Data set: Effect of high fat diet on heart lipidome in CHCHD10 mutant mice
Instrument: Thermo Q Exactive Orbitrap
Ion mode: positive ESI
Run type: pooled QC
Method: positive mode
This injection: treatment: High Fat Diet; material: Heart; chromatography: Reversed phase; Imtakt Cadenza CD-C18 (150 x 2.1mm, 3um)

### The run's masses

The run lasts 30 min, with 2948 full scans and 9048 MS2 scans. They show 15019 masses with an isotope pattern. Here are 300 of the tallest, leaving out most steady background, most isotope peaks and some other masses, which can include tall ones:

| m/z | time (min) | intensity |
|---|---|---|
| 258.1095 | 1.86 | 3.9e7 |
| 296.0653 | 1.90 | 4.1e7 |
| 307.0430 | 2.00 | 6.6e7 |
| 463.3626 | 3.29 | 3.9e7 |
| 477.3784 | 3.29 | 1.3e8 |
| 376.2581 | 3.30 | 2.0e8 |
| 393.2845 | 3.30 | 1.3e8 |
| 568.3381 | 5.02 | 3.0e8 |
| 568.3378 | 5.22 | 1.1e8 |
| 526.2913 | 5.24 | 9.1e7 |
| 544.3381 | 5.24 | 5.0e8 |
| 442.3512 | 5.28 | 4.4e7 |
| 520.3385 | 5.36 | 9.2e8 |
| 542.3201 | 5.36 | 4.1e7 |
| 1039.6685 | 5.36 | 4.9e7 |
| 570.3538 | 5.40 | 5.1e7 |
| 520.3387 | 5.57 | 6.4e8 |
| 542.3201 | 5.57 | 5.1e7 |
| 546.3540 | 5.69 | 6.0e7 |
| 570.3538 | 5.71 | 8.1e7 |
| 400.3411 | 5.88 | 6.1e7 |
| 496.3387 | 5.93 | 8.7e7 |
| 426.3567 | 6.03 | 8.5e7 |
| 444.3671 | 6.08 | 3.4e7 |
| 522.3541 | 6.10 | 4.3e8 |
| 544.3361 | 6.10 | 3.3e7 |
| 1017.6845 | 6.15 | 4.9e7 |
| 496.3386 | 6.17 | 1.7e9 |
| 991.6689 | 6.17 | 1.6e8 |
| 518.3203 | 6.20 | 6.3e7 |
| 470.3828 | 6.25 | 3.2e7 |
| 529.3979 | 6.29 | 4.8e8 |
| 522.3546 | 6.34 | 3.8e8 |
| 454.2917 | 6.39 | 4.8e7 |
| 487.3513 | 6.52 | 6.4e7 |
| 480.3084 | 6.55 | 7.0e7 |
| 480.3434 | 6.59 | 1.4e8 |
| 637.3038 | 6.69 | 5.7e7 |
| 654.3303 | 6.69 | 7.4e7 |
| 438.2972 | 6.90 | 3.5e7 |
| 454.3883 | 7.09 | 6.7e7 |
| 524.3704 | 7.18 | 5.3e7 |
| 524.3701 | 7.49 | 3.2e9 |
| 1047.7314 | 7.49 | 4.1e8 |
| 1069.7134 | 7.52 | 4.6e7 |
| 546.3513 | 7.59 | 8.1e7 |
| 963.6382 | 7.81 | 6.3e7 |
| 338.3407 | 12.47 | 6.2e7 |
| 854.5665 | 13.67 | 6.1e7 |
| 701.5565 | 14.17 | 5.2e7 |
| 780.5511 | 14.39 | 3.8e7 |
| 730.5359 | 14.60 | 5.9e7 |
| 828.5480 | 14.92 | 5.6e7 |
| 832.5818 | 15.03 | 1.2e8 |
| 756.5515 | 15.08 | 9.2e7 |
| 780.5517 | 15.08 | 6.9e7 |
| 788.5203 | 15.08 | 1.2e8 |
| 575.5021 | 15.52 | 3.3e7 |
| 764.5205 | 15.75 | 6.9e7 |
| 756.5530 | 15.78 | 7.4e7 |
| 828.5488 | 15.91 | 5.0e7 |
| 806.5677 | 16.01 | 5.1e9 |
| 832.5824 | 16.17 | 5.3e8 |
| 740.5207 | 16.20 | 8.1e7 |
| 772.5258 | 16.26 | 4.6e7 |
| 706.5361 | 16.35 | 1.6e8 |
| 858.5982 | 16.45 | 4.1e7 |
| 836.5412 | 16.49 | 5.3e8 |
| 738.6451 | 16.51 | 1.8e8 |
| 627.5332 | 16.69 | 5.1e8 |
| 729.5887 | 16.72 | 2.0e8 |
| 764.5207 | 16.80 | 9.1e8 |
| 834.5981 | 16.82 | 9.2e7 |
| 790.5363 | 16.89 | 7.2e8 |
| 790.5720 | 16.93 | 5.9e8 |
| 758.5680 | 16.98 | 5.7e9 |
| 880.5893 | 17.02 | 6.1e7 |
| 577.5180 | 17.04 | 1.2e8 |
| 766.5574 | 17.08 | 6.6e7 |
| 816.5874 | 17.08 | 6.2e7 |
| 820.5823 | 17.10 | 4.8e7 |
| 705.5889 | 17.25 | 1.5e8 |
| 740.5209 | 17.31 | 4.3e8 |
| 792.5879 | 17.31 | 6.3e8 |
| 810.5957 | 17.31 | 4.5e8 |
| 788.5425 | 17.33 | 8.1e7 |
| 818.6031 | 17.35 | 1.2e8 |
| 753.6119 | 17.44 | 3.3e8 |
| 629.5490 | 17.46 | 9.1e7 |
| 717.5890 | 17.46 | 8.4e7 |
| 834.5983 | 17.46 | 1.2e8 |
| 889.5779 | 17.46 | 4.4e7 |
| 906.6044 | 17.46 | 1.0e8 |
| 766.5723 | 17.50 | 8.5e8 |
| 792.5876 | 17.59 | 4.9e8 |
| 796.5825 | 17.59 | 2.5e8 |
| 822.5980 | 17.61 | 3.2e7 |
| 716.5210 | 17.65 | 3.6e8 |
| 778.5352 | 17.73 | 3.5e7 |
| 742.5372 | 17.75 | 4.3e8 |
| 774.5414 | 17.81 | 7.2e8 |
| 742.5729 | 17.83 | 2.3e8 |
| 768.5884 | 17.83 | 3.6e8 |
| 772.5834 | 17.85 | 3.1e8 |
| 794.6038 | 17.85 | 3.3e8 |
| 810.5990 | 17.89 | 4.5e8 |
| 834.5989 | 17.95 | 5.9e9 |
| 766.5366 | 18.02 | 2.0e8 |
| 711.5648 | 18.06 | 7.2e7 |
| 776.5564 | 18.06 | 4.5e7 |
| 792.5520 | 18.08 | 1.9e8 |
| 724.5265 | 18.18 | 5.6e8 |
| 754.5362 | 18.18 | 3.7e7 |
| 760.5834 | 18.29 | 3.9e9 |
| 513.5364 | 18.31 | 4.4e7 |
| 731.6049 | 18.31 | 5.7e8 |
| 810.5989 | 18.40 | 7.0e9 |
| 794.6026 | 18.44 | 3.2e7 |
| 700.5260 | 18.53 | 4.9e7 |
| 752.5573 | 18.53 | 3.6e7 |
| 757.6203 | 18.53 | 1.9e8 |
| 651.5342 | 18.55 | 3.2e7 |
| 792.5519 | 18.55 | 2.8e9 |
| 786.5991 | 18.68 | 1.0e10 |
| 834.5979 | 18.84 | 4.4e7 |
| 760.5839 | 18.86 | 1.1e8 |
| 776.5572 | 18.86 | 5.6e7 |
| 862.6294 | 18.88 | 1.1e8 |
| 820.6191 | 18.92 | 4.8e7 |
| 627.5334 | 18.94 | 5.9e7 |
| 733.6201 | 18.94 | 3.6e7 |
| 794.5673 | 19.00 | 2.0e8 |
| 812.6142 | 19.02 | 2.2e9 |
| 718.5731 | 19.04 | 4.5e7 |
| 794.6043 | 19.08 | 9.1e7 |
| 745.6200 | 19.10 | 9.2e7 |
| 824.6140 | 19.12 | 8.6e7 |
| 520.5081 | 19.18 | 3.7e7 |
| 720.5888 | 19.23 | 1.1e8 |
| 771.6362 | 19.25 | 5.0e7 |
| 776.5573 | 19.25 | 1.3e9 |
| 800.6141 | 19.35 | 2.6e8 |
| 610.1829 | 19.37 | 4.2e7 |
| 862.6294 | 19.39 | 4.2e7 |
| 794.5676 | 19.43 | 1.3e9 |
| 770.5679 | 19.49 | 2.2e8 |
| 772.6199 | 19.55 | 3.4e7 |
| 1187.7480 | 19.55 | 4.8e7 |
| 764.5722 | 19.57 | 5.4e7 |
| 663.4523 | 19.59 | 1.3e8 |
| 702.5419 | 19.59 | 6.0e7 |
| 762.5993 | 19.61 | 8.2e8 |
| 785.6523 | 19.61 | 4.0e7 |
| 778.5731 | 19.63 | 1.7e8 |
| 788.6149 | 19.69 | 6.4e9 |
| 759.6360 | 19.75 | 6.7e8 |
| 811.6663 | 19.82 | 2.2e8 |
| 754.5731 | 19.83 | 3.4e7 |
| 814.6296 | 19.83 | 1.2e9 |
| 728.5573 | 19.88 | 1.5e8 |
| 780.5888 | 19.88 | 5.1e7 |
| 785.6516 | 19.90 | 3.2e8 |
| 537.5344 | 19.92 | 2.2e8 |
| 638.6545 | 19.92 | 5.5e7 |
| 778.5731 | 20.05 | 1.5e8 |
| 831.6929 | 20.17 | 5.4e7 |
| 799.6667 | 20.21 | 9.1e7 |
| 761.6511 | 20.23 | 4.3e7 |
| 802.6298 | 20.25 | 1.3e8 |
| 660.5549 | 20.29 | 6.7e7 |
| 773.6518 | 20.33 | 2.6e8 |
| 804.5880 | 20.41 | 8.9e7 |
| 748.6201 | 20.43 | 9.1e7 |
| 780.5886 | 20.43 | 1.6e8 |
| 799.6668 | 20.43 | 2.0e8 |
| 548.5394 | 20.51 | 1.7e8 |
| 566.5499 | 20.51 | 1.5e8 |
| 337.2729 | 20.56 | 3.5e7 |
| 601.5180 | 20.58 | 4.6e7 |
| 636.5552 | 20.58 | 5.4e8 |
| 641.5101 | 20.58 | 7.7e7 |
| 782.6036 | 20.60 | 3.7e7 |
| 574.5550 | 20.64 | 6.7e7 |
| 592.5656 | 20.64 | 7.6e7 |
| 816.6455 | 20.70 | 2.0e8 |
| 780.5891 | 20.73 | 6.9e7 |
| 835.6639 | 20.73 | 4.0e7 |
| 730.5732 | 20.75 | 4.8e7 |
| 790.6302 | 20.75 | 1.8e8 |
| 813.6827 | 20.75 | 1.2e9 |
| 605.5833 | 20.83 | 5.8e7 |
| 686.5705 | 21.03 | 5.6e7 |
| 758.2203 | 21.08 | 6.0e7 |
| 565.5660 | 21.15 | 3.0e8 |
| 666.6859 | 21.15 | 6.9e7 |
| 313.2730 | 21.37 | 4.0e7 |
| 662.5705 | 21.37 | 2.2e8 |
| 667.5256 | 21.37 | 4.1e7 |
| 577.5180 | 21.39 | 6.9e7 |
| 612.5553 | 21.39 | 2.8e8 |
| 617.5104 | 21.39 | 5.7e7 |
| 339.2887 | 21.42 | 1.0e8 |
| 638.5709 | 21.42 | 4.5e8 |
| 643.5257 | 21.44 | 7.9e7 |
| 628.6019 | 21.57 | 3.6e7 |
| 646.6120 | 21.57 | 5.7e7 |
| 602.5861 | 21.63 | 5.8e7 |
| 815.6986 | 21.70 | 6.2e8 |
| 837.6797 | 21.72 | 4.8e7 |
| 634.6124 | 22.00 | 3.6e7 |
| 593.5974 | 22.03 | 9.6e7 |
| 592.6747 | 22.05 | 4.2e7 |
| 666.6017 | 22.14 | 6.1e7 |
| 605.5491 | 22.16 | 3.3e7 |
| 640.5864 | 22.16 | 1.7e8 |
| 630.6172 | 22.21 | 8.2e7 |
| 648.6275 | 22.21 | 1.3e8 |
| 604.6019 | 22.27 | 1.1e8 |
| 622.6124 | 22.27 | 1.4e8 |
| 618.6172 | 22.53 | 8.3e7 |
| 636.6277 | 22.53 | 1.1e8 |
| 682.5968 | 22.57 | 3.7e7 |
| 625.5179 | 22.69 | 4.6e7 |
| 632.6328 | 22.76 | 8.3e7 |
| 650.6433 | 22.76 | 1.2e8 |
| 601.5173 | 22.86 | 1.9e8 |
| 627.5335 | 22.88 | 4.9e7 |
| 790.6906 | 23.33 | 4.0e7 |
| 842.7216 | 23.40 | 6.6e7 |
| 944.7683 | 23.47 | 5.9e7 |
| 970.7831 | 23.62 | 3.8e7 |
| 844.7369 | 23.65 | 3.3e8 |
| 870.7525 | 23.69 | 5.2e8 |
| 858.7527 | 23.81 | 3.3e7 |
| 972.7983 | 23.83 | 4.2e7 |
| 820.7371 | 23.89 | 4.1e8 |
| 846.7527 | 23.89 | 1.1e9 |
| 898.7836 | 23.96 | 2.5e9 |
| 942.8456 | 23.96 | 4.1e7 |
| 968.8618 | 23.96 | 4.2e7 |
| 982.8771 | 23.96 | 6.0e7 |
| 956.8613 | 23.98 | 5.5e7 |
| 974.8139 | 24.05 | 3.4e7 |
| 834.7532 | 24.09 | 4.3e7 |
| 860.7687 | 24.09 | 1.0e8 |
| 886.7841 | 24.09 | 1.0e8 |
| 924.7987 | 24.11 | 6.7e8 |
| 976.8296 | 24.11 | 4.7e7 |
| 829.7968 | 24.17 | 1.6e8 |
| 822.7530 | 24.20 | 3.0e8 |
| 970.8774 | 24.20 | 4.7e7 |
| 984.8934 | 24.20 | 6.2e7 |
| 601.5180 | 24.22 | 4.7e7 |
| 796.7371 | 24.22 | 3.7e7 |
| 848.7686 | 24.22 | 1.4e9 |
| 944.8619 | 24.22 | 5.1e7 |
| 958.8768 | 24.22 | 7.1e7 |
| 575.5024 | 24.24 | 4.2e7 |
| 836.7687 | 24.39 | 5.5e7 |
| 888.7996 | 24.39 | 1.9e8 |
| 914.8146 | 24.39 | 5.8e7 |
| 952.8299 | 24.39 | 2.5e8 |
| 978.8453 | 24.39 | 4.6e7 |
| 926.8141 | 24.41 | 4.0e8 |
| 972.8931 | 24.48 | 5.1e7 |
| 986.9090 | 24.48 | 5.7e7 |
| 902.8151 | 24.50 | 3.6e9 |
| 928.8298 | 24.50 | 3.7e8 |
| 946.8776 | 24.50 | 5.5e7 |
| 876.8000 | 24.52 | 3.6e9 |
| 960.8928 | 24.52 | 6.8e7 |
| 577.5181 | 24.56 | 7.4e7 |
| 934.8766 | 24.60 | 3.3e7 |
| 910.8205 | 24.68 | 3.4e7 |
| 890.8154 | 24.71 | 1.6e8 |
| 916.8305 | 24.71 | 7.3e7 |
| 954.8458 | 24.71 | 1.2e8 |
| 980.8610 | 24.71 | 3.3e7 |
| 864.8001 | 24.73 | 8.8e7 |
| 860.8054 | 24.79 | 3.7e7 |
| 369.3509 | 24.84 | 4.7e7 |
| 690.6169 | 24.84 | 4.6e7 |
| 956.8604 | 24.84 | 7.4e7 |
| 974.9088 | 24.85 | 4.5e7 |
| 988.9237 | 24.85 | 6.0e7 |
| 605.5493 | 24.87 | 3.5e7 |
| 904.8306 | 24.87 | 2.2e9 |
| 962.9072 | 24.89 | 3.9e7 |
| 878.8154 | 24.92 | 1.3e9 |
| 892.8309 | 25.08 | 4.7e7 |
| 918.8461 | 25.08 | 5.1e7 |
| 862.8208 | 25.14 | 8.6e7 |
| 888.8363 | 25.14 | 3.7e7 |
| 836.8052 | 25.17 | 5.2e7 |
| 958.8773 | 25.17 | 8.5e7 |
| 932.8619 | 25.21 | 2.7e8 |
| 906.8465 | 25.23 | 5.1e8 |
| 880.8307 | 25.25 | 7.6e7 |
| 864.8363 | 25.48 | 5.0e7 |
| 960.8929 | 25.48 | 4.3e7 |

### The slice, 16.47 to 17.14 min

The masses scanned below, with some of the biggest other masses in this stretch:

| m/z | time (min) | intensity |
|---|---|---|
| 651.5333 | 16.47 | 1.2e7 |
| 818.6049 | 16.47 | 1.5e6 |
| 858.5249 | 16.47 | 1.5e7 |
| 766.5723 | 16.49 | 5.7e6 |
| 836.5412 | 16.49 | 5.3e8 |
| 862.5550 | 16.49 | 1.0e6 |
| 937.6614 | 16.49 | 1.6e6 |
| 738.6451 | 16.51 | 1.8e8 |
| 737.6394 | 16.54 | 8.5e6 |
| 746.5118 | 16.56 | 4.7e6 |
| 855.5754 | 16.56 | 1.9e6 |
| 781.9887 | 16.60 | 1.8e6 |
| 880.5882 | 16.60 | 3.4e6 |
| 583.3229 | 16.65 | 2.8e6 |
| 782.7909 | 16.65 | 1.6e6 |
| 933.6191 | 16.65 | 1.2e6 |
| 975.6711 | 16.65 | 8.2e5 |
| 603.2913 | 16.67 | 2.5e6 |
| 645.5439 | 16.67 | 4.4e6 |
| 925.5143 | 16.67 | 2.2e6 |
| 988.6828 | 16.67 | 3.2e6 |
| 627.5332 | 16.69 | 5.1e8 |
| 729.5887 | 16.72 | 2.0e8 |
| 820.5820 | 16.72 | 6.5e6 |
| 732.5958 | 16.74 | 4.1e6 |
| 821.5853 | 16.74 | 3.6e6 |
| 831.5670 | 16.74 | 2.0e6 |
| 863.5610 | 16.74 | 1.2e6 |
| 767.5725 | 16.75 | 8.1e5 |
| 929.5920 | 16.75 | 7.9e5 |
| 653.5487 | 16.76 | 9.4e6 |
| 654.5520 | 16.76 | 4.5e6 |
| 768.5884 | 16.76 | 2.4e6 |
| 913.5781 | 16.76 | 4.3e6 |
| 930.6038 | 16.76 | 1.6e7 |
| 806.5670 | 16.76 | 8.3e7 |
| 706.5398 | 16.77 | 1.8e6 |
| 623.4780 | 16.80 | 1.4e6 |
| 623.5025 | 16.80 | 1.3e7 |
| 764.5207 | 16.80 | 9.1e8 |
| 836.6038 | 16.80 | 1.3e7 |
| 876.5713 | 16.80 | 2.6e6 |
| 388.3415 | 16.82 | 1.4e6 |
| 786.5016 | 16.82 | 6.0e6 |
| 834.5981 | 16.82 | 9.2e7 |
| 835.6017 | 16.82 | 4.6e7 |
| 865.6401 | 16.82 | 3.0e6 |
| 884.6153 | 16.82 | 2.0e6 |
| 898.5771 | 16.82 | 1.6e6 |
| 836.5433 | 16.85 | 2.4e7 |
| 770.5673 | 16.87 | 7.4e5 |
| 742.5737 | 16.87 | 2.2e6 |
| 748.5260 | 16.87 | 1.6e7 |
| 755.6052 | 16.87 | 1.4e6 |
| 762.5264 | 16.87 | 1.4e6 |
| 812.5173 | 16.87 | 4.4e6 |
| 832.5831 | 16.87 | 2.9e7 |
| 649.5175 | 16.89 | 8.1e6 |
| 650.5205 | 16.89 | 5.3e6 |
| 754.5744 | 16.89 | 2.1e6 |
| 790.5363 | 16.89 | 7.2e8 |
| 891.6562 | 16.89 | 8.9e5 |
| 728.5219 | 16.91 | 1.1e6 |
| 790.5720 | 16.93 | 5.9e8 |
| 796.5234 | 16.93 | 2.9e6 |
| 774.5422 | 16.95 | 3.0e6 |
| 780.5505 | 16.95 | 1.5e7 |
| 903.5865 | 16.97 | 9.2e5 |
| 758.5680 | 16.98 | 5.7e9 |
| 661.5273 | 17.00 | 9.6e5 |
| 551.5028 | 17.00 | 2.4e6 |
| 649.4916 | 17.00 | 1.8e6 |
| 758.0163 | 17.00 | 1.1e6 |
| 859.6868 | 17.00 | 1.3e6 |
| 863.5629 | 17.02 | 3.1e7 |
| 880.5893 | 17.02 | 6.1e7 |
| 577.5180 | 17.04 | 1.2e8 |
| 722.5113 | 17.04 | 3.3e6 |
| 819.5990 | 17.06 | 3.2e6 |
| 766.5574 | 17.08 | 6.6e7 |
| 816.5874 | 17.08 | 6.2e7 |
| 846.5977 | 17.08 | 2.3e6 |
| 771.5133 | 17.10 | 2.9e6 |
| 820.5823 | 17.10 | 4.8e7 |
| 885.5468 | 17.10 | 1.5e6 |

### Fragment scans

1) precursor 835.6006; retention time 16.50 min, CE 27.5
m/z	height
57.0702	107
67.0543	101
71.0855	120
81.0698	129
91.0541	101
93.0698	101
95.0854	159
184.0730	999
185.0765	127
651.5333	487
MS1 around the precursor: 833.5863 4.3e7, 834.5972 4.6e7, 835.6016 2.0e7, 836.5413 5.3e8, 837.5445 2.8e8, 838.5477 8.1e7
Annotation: By mass alone: 95.0854 C7H11+, 93.0698 C7H9+, 91.0541 C7H7+, 81.0698 C6H9+, 71.0855 C5H11+, 67.0543 C5H7+, 57.0702 C4H9+.

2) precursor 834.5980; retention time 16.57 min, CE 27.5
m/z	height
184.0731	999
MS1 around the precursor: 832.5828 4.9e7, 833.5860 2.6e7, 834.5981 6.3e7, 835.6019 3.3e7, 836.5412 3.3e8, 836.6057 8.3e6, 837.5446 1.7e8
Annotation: Lipid PC 40:6 (C48H84NO8P, [M+H]+); chains and positions are not fixed.

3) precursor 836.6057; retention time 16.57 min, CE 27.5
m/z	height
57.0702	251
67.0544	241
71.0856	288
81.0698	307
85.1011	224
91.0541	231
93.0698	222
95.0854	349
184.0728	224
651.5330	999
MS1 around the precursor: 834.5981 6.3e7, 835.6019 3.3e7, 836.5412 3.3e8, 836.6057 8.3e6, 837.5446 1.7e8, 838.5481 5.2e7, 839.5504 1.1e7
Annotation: By mass alone: 95.0854 C7H11+, 93.0698 C7H9+, 91.0541 C7H7+, 85.1011 C6H13+, 81.0698 C6H9+, 71.0856 C5H11+, 67.0544 C5H7+, 57.0702 C4H9+. The spectrum may be mixed.

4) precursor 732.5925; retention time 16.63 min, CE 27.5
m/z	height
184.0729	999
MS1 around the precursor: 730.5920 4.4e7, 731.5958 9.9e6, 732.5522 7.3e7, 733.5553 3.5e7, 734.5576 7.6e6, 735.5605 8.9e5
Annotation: Likely formula C41H82NO7P ([M+H]+, ion C41H83NO7P+).

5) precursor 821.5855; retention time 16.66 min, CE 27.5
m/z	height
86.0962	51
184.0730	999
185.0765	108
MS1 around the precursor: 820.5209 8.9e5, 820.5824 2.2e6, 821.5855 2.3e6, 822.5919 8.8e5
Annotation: Tentative composition C47H83NO8P+.

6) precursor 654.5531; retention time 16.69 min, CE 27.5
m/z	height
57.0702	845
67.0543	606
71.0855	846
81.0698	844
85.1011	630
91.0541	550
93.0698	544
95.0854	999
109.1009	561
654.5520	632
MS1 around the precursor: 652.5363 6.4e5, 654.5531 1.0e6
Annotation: Tentative composition C43H73O4+.

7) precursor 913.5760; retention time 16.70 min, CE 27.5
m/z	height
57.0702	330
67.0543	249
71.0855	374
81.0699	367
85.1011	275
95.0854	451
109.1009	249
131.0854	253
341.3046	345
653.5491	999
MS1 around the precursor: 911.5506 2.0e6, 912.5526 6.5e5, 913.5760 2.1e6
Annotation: Lipid PI 40:5 (C49H85O13P, [M+H]+); chains and positions are not fixed.
Peak assignments: 57.0702: C4H9+; 67.0543: C5H7+; 71.0855: C5H11+; 81.0699: C6H9+; 85.1011: C6H13+; 95.0854: C7H11+; 109.1009: C8H13+; 131.0854: C10H11+; 341.3046: C21H41O3+

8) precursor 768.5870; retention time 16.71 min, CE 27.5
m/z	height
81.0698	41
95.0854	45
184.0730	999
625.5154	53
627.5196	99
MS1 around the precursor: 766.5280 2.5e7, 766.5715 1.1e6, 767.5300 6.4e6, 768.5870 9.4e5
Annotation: Lipid: PC O-36:4 (C44H82NO7P, [M+H]+).
Peak assignments: 81.0698: C6H9+; 95.0854: C7H11+; 625.5154: C34H74O7P+

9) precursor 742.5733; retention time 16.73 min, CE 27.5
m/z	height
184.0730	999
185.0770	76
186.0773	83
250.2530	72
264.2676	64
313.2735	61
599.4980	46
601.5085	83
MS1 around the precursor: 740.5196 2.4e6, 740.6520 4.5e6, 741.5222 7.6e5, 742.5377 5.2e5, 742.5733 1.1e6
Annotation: Lipid: PC O-34:3 (C42H80NO7P, [M+H]+).
Peak assignments: 250.2530: C17H32N+; 264.2676: C18H34N+; 313.2735: C19H37O3+

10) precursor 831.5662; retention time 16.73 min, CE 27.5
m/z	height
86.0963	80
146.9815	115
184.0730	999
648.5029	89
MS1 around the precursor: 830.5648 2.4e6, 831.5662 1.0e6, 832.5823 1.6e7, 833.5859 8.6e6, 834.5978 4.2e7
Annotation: Tentative composition C46H82NNaO8P+. The selected precursor is its M+1 isotope peak.

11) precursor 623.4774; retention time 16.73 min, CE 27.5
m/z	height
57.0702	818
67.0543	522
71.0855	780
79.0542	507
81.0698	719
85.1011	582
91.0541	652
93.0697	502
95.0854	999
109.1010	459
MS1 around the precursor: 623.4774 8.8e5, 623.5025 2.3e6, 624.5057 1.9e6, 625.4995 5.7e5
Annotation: By mass alone: 109.1010 C8H13+, 95.0854 C7H11+, 93.0697 C7H9+, 91.0541 C7H7+, 85.1011 C6H13+, 81.0698 C6H9+, 79.0542 C6H7+, 71.0855 C5H11+, 67.0543 C5H7+, 57.0702 C4H9+. The spectrum may be mixed.

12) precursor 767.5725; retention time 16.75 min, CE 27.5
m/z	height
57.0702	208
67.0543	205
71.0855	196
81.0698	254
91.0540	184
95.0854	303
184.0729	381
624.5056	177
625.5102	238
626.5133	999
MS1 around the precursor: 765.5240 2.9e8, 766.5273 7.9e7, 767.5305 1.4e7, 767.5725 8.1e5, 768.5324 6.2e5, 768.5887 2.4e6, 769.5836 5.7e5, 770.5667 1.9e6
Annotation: By mass alone: 95.0854 C7H11+, 91.0540 C7H7+, 81.0698 C6H9+, 71.0855 C5H11+, 67.0543 C5H7+, 57.0702 C4H9+. The spectrum may be mixed.

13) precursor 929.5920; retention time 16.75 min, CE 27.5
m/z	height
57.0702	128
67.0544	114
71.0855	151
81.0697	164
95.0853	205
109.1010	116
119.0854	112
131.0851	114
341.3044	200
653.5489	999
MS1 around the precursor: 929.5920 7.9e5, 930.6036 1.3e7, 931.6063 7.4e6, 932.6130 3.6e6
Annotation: By mass alone: 131.0851 C10H11+, 119.0854 C9H11+, 109.1010 C8H13+, 95.0853 C7H11+, 81.0697 C6H9+, 71.0855 C5H11+, 67.0544 C5H7+, 57.0702 C4H9+.

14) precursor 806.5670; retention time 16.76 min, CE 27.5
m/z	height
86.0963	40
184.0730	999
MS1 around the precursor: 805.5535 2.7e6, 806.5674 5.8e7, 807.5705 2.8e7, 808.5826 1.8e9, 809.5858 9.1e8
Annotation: Lipid PC 38:6 (C46H80NO8P, [M+H]+); chains and positions are not fixed.
Peak assignments: 86.0963: C5H12N+

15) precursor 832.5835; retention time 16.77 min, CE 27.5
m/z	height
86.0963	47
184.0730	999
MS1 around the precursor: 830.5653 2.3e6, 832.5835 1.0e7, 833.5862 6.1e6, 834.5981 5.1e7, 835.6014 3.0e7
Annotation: Likely formula C48H82NO8P ([M+H]+, ion C48H83NO8P+).
Peak assignments: 86.0963: C5H12N+

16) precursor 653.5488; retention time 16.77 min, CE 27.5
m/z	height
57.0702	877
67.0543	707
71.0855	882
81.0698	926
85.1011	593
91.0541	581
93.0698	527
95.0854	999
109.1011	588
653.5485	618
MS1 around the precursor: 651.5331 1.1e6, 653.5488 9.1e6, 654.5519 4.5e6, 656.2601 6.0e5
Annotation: Composition C43H73O4+; not identified further.
Peak assignments: 57.0702: C4H9+; 67.0543: C5H7+; 71.0855: C5H11+; 81.0698: C6H9+; 85.1011: C6H13+; 91.0541: C7H7+; 93.0698: C7H9+; 95.0854: C7H11+; 109.1011: C8H13+; 653.5485: C43H73O4+ (precursor)

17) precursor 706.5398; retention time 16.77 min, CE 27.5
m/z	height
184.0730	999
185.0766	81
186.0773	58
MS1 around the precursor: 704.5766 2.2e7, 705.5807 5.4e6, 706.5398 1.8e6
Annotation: phosphatidylcholine; PC 30:0; C38H76NO8P; [M+H]+. Sum composition; the individual chains are not resolved.

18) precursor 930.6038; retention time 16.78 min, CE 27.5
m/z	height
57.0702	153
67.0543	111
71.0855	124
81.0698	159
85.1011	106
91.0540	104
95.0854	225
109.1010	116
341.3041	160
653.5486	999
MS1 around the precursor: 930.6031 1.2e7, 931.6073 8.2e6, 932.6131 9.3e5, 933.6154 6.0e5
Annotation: Appears at about the same time as scan 7, and together they fit one molecule, C49H85O13P, as [M+H]+ there and [M+NH4]+ here. Level 3: PI 40:5 | C49H85O13P | [M+NH4]+.
Peak assignments: 57.0702: C4H9+; 67.0543: C5H7+; 71.0855: C5H11+; 81.0698: C6H9+; 85.1011: C6H13+; 91.0540: C7H7+; 95.0854: C7H11+; 109.1010: C8H13+; 341.3041: C21H41O3+

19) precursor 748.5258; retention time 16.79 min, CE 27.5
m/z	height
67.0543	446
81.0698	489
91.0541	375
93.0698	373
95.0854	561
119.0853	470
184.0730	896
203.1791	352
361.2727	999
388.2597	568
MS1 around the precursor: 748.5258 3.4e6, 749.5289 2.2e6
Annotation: Composition C43H75NO7P+; not identified further.
Peak assignments: 67.0543: C5H7+; 81.0698: C6H9+; 91.0541: C7H7+; 93.0698: C7H9+; 95.0854: C7H11+; 119.0853: C9H11+; 203.1791: C15H23+; 361.2727: C23H37O3+; 388.2597: C20H39NO4P+

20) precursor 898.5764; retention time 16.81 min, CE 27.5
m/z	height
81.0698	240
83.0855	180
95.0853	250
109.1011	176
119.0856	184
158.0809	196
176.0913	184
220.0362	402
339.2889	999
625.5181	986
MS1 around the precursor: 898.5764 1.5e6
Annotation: By mass alone: 158.0809 C7H12NO3+, 119.0856 C9H11+, 109.1011 C8H13+, 95.0853 C7H11+, 83.0855 C6H11+, 81.0698 C6H9+.

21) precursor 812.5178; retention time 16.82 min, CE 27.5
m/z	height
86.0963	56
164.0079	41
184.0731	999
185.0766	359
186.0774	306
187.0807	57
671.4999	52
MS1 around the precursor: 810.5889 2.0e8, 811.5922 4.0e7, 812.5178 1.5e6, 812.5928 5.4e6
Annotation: Composition C45H76NNaO8P+; not identified further. Another ion of the same compound would help confirm this.
Peak assignments: 86.0963: C5H12N+; 164.0079: C2H8NNaO4P+; 671.4999: C43H68NaO4+

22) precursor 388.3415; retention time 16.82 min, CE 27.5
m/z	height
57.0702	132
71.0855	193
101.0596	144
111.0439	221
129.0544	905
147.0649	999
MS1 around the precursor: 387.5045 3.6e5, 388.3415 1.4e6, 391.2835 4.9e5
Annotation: Composition C22H46NO4+; not identified further.
Peak assignments: 57.0702: C4H9+; 71.0855: C5H11+; 101.0596: C5H9O2+; 111.0439: C6H7O2+; 129.0544: C6H9O3+; 147.0649: C6H11O4+

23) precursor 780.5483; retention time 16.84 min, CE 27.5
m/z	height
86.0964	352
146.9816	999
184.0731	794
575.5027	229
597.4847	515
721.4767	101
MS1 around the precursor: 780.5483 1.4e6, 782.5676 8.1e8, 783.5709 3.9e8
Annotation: Likely formula C42H80NO8P ([M+Na]+, ion C42H80NNaO8P+). Likely class: Glycerophospholipids.
Peak assignments: 86.0964: C5H12N+; 146.9816: C2H5NaO4P+; 575.5027: C37H67O4+; 721.4767: C39H71NaO8P+ (C3H9N lost)

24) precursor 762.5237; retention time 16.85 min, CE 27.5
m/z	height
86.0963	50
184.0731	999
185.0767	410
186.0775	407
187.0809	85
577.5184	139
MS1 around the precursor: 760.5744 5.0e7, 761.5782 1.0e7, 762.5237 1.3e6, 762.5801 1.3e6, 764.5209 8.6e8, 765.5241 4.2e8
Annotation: Lipid PS 34:1 (C40H76NO10P, [M+H]+); chains and positions are not fixed.
Peak assignments: 86.0963: C5H12N+; 577.5184: C37H69O4+

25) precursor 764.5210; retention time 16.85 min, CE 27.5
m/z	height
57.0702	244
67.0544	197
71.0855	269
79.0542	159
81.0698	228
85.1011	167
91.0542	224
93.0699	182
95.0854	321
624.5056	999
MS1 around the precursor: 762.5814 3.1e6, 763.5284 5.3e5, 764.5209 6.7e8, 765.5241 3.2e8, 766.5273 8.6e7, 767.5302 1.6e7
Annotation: Composition C43H75NO8P+; not identified further. Likely class: Glycerophospholipids.
Peak assignments: 57.0702: C4H9+; 67.0544: C5H7+; 71.0855: C5H11+; 79.0542: C6H7+; 81.0698: C6H9+; 85.1011: C6H13+; 91.0542: C7H7+; 93.0699: C7H9+; 95.0854: C7H11+

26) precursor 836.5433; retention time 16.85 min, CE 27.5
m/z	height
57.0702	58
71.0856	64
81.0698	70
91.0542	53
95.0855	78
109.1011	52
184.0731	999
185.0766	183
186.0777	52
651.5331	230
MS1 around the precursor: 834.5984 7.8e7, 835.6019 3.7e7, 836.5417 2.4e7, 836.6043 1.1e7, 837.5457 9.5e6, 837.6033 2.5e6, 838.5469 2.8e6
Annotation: Likely formula C46H78NO10P ([M+H]+, ion C46H79NO10P+).
Peak assignments: 57.0702: C4H9+; 71.0856: C5H11+; 81.0698: C6H9+; 91.0542: C7H7+; 95.0855: C7H11+; 109.1011: C8H13+

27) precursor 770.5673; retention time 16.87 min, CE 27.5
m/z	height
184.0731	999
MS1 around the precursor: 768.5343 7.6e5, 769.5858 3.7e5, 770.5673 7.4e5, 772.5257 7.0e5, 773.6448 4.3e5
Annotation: Likely formula C43H80NO8P ([M+H]+, ion C43H81NO8P+). Likely class: Glycerophospholipids.

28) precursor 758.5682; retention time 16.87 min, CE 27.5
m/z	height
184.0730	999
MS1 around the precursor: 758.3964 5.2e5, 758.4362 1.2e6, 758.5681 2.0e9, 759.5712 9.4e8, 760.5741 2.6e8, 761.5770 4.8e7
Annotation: Lipid PC 34:2 (C42H80NO8P, [M+H]+); chains and positions are not fixed.

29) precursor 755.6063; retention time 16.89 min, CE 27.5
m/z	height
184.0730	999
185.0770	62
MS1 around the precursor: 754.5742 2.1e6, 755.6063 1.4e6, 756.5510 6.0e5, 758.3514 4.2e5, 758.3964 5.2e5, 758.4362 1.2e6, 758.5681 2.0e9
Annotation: Lipid: SM 38:3;O2 (C43H83N2O6P, [M+H]+).

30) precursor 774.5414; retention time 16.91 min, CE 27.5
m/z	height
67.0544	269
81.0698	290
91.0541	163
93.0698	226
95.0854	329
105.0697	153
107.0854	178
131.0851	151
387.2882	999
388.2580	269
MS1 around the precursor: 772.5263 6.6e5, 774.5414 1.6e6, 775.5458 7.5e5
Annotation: Composition C45H77NO7P+; not identified further.
Peak assignments: 67.0544: C5H7+; 81.0698: C6H9+; 91.0541: C7H7+; 93.0698: C7H9+; 95.0854: C7H11+; 105.0697: C8H9+; 107.0854: C8H11+; 131.0851: C10H11+; 387.2882: C25H39O3+

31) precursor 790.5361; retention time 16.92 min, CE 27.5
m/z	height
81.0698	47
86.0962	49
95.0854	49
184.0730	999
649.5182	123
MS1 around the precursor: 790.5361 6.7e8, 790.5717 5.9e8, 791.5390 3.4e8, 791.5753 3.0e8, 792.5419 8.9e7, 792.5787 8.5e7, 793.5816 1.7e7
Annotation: Composition C45H77NO8P+; not identified further.
Peak assignments: 81.0698: C6H9+; 86.0962: C5H12N+; 95.0854: C7H11+; 649.5182: C43H69O4+

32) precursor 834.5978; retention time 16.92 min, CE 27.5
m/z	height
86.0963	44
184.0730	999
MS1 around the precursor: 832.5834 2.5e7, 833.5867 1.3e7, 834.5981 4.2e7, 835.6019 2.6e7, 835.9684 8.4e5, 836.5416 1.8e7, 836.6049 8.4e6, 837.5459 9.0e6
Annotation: Fragments are those of a phosphatidylcholine. Mass fits PC 40:6, C48H84NO8P, as [M+H]+. Sum composition; the individual chains are not resolved.
Peak assignments: 86.0963: C5H12N+

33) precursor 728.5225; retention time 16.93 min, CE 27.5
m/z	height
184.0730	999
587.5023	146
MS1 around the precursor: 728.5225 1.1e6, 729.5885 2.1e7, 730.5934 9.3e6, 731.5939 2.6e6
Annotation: Composition C40H75NO8P+; not identified further.
Peak assignments: 587.5023: C38H67O4+

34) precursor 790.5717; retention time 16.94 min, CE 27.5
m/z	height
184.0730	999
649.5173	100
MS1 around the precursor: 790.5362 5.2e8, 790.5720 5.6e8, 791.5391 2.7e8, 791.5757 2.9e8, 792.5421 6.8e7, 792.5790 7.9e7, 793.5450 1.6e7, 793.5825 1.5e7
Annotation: ether phosphatidylcholine; PC O-38:7; C46H80NO7P; [M+H]+.

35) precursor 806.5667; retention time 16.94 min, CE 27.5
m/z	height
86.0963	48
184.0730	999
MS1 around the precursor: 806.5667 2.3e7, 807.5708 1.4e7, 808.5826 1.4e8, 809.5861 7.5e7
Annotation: Lipid PC 38:6 (C46H80NO8P, [M+H]+); chains and positions are not fixed.
Peak assignments: 86.0963: C5H12N+

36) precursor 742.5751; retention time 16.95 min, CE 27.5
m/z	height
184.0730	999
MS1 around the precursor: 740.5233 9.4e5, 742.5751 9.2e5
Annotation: ether phosphatidylcholine; PC O-34:3; C42H80NO7P; [M+H]+.

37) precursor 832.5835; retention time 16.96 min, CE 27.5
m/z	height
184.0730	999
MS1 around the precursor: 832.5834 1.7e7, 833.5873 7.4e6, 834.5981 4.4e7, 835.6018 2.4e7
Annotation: Likely formula C48H82NO8P ([M+H]+, ion C48H83NO8P+).

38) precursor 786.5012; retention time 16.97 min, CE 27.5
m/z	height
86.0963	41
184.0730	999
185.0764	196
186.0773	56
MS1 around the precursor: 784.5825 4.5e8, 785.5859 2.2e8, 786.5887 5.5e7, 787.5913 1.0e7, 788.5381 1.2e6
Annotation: Composition C43H74NNaO8P+; not identified further. Likely class: Glycerophospholipids. Another ion of the same compound would help confirm this.
Peak assignments: 86.0963: C5H12N+

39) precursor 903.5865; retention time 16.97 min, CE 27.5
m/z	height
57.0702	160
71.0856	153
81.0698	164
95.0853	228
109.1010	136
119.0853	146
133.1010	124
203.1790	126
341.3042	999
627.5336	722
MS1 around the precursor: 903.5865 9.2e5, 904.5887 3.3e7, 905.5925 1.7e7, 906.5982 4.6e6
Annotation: By mass alone: 133.1010 C10H13+, 119.0853 C9H11+, 109.1010 C8H13+, 95.0853 C7H11+, 81.0698 C6H9+, 71.0856 C5H11+, 57.0702 C4H9+.

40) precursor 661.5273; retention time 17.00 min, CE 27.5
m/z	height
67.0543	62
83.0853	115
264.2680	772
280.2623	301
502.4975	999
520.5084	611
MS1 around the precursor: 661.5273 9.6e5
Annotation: Probably PE-Cer 34:1;O2, C36H73N2O6P, as [M+H]+.
Peak assignments: 67.0543: C5H7+; 83.0853: C6H11+; 264.2680: C18H34N+; 280.2623: C18H34NO+; 502.4975: C34H64NO+; 520.5084: C34H66NO2+

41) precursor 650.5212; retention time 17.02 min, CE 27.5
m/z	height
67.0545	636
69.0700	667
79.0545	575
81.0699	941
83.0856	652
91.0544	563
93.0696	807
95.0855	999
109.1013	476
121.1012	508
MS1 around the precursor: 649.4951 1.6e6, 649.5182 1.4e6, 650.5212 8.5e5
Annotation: Tentative composition C43H69O4+.

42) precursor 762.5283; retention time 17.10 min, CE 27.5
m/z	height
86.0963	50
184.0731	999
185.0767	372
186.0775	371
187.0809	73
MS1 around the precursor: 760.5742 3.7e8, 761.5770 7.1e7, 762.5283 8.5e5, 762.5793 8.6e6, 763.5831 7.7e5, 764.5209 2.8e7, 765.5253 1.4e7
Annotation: Likely formula C40H76NO10P ([M+H]+, ion C40H77NO10P+). The spectrum may be mixed.
Peak assignments: 86.0963: C5H12N+

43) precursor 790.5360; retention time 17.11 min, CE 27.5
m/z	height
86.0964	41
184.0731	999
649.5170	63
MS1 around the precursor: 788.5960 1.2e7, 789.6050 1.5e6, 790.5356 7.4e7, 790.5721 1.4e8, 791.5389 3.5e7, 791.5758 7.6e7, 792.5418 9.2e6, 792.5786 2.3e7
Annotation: Composition C45H77NO8P+; not identified further.
Peak assignments: 86.0964: C5H12N+; 649.5170: C43H69O4+

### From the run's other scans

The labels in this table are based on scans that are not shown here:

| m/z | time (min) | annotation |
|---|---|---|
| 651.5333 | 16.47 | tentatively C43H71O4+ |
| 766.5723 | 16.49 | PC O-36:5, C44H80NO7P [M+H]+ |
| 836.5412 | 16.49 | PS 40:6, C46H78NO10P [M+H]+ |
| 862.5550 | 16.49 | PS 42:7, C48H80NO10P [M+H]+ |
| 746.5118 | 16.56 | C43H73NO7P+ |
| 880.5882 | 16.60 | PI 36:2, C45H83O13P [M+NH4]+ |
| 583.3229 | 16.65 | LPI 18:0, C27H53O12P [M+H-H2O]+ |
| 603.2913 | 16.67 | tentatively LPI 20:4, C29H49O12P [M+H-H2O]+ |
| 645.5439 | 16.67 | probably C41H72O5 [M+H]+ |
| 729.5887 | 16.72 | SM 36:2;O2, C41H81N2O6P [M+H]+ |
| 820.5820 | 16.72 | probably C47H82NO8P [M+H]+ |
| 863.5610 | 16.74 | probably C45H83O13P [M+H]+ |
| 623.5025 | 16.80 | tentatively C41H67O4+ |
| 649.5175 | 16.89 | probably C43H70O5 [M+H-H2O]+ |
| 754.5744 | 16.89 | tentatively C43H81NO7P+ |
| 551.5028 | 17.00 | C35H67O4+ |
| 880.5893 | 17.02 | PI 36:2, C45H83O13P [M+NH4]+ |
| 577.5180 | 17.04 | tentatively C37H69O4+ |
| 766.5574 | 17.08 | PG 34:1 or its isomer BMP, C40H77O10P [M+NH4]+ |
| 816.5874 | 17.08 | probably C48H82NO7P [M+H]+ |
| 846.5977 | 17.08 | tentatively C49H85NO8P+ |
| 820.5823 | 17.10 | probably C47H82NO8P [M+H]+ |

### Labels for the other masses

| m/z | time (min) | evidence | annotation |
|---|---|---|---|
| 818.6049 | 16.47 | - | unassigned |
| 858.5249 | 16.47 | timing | probably [M+Na]+ of the molecule that gives 836.5412 (PS 40:6) |
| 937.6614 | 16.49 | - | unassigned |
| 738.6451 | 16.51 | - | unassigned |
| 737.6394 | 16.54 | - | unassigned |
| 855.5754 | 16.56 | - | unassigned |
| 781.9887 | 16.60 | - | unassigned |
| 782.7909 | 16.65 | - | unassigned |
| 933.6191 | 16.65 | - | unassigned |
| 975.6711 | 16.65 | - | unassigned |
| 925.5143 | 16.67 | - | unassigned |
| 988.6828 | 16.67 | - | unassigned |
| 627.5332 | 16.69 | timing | probably [M+H-H2O]+ of the molecule that gives 645.5439 (C41H72O5) |
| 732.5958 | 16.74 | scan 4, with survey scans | probably an isotope peak of 729.5887, and not the ion that its scan alone suggests |
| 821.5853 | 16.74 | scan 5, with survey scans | probably an isotope peak of 820.5820 |
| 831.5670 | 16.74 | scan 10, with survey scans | probably an isotope peak of 830.5643 |
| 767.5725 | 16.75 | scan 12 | unassigned |
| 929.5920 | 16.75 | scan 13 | unassigned |
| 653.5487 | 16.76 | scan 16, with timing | C43H73O4+, probably an in-source fragment of the molecule that gives 930.6038 (PI 40:5) |
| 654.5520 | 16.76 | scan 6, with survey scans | probably an isotope peak of 653.5487 |
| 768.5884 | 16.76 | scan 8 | PC O-36:4, C44H82NO7P [M+H]+ |
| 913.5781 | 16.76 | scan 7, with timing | probably [M+H]+ of the molecule that gives 930.6038 (PI 40:5) |
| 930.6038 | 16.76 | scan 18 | PI 40:5, C49H85O13P [M+NH4]+ |
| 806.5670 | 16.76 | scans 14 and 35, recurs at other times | PC 38:6, C46H80NO8P [M+H]+ (perhaps background, or a peak's tail) |
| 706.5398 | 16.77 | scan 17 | PC 30:0, C38H76NO8P [M+H]+ |
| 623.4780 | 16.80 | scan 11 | unassigned |
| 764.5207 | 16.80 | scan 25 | C43H75NO8P+ |
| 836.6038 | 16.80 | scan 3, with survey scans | probably an isotope peak of 834.5981 |
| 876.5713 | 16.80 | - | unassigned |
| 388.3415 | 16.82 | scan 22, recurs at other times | C22H46NO4+ (perhaps background, or a peak's tail) |
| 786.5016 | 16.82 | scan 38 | probably C43H74NNaO8P+ |
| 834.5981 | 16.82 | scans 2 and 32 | PC 40:6, C48H84NO8P [M+H]+ |
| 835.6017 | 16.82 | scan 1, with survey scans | probably an isotope peak of 834.5981 |
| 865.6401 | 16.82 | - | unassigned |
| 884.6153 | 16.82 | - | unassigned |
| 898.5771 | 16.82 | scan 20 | unassigned |
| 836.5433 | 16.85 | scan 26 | probably C46H78NO10P [M+H]+ |
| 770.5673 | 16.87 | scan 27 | probably C43H80NO8P [M+H]+ |
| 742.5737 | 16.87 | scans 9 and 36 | PC O-34:3, C42H80NO7P [M+H]+ |
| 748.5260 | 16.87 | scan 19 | C43H75NO7P+ |
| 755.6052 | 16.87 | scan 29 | SM 38:3;O2, C43H83N2O6P [M+H]+ |
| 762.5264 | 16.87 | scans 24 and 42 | PS 34:1, C40H76NO10P [M+H]+ |
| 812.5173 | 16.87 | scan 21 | probably C45H76NNaO8P+ |
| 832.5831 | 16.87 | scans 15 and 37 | probably C48H82NO8P [M+H]+ |
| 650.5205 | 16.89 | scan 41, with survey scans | probably an isotope peak of 649.5175 |
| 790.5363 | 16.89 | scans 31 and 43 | C45H77NO8P+ |
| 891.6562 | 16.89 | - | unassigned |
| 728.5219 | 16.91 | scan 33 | C40H75NO8P+ |
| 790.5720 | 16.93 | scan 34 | PC O-38:7, C46H80NO7P [M+H]+ |
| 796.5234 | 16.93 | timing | probably [M+K]+ of the molecule that gives 758.5680 (PC 34:2) |
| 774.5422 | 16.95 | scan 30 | C45H77NO7P+ |
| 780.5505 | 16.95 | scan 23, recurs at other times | probably C42H80NO8P [M+Na]+ (perhaps background, or a peak's tail) |
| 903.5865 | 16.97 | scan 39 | unassigned |
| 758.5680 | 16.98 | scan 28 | PC 34:2, C42H80NO8P [M+H]+ |
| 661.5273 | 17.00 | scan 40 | likely PE-Cer 34:1;O2, C36H73N2O6P [M+H]+ |
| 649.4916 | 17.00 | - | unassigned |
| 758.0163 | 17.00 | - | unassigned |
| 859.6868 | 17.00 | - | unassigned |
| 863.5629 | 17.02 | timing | probably [M+H]+ of the molecule that gives 880.5893 (PI 36:2) |
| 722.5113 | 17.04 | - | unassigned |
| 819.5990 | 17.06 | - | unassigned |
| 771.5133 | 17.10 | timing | probably [M+Na]+ of the molecule that gives 766.5574 (PG 34:1 or its isomer BMP) |
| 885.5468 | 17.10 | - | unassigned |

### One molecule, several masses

- At 16.49 min, 2 masses probably come from one molecule, PS 40:6 (C46H78NO10P): 836.5412 [M+H]+ and 858.5249 [M+Na]+.
- At 16.67 min, 2 masses probably come from one molecule, C41H72O5: 645.5439 [M+H]+ and 627.5332 [M+H-H2O]+.
- At 16.76 min, 3 masses probably come from one molecule, PI 40:5 (C49H85O13P): 930.6038 [M+NH4]+, 913.5781 [M+H]+ and 653.5487 fragment.
- At 16.98 min, 2 masses probably come from one molecule, PC 34:2 (C42H80NO8P): 758.5680 [M+H]+ and 796.5234 [M+K]+.
- At 17.02 min, 2 masses probably come from one molecule, PI 36:2 (C45H83O13P): 880.5893 [M+NH4]+ and 863.5629 [M+H]+.
- At 17.08 min, 2 masses probably come from one molecule, PG 34:1 or its isomer BMP (C40H77O10P): 766.5574 [M+NH4]+ and 771.5133 [M+Na]+.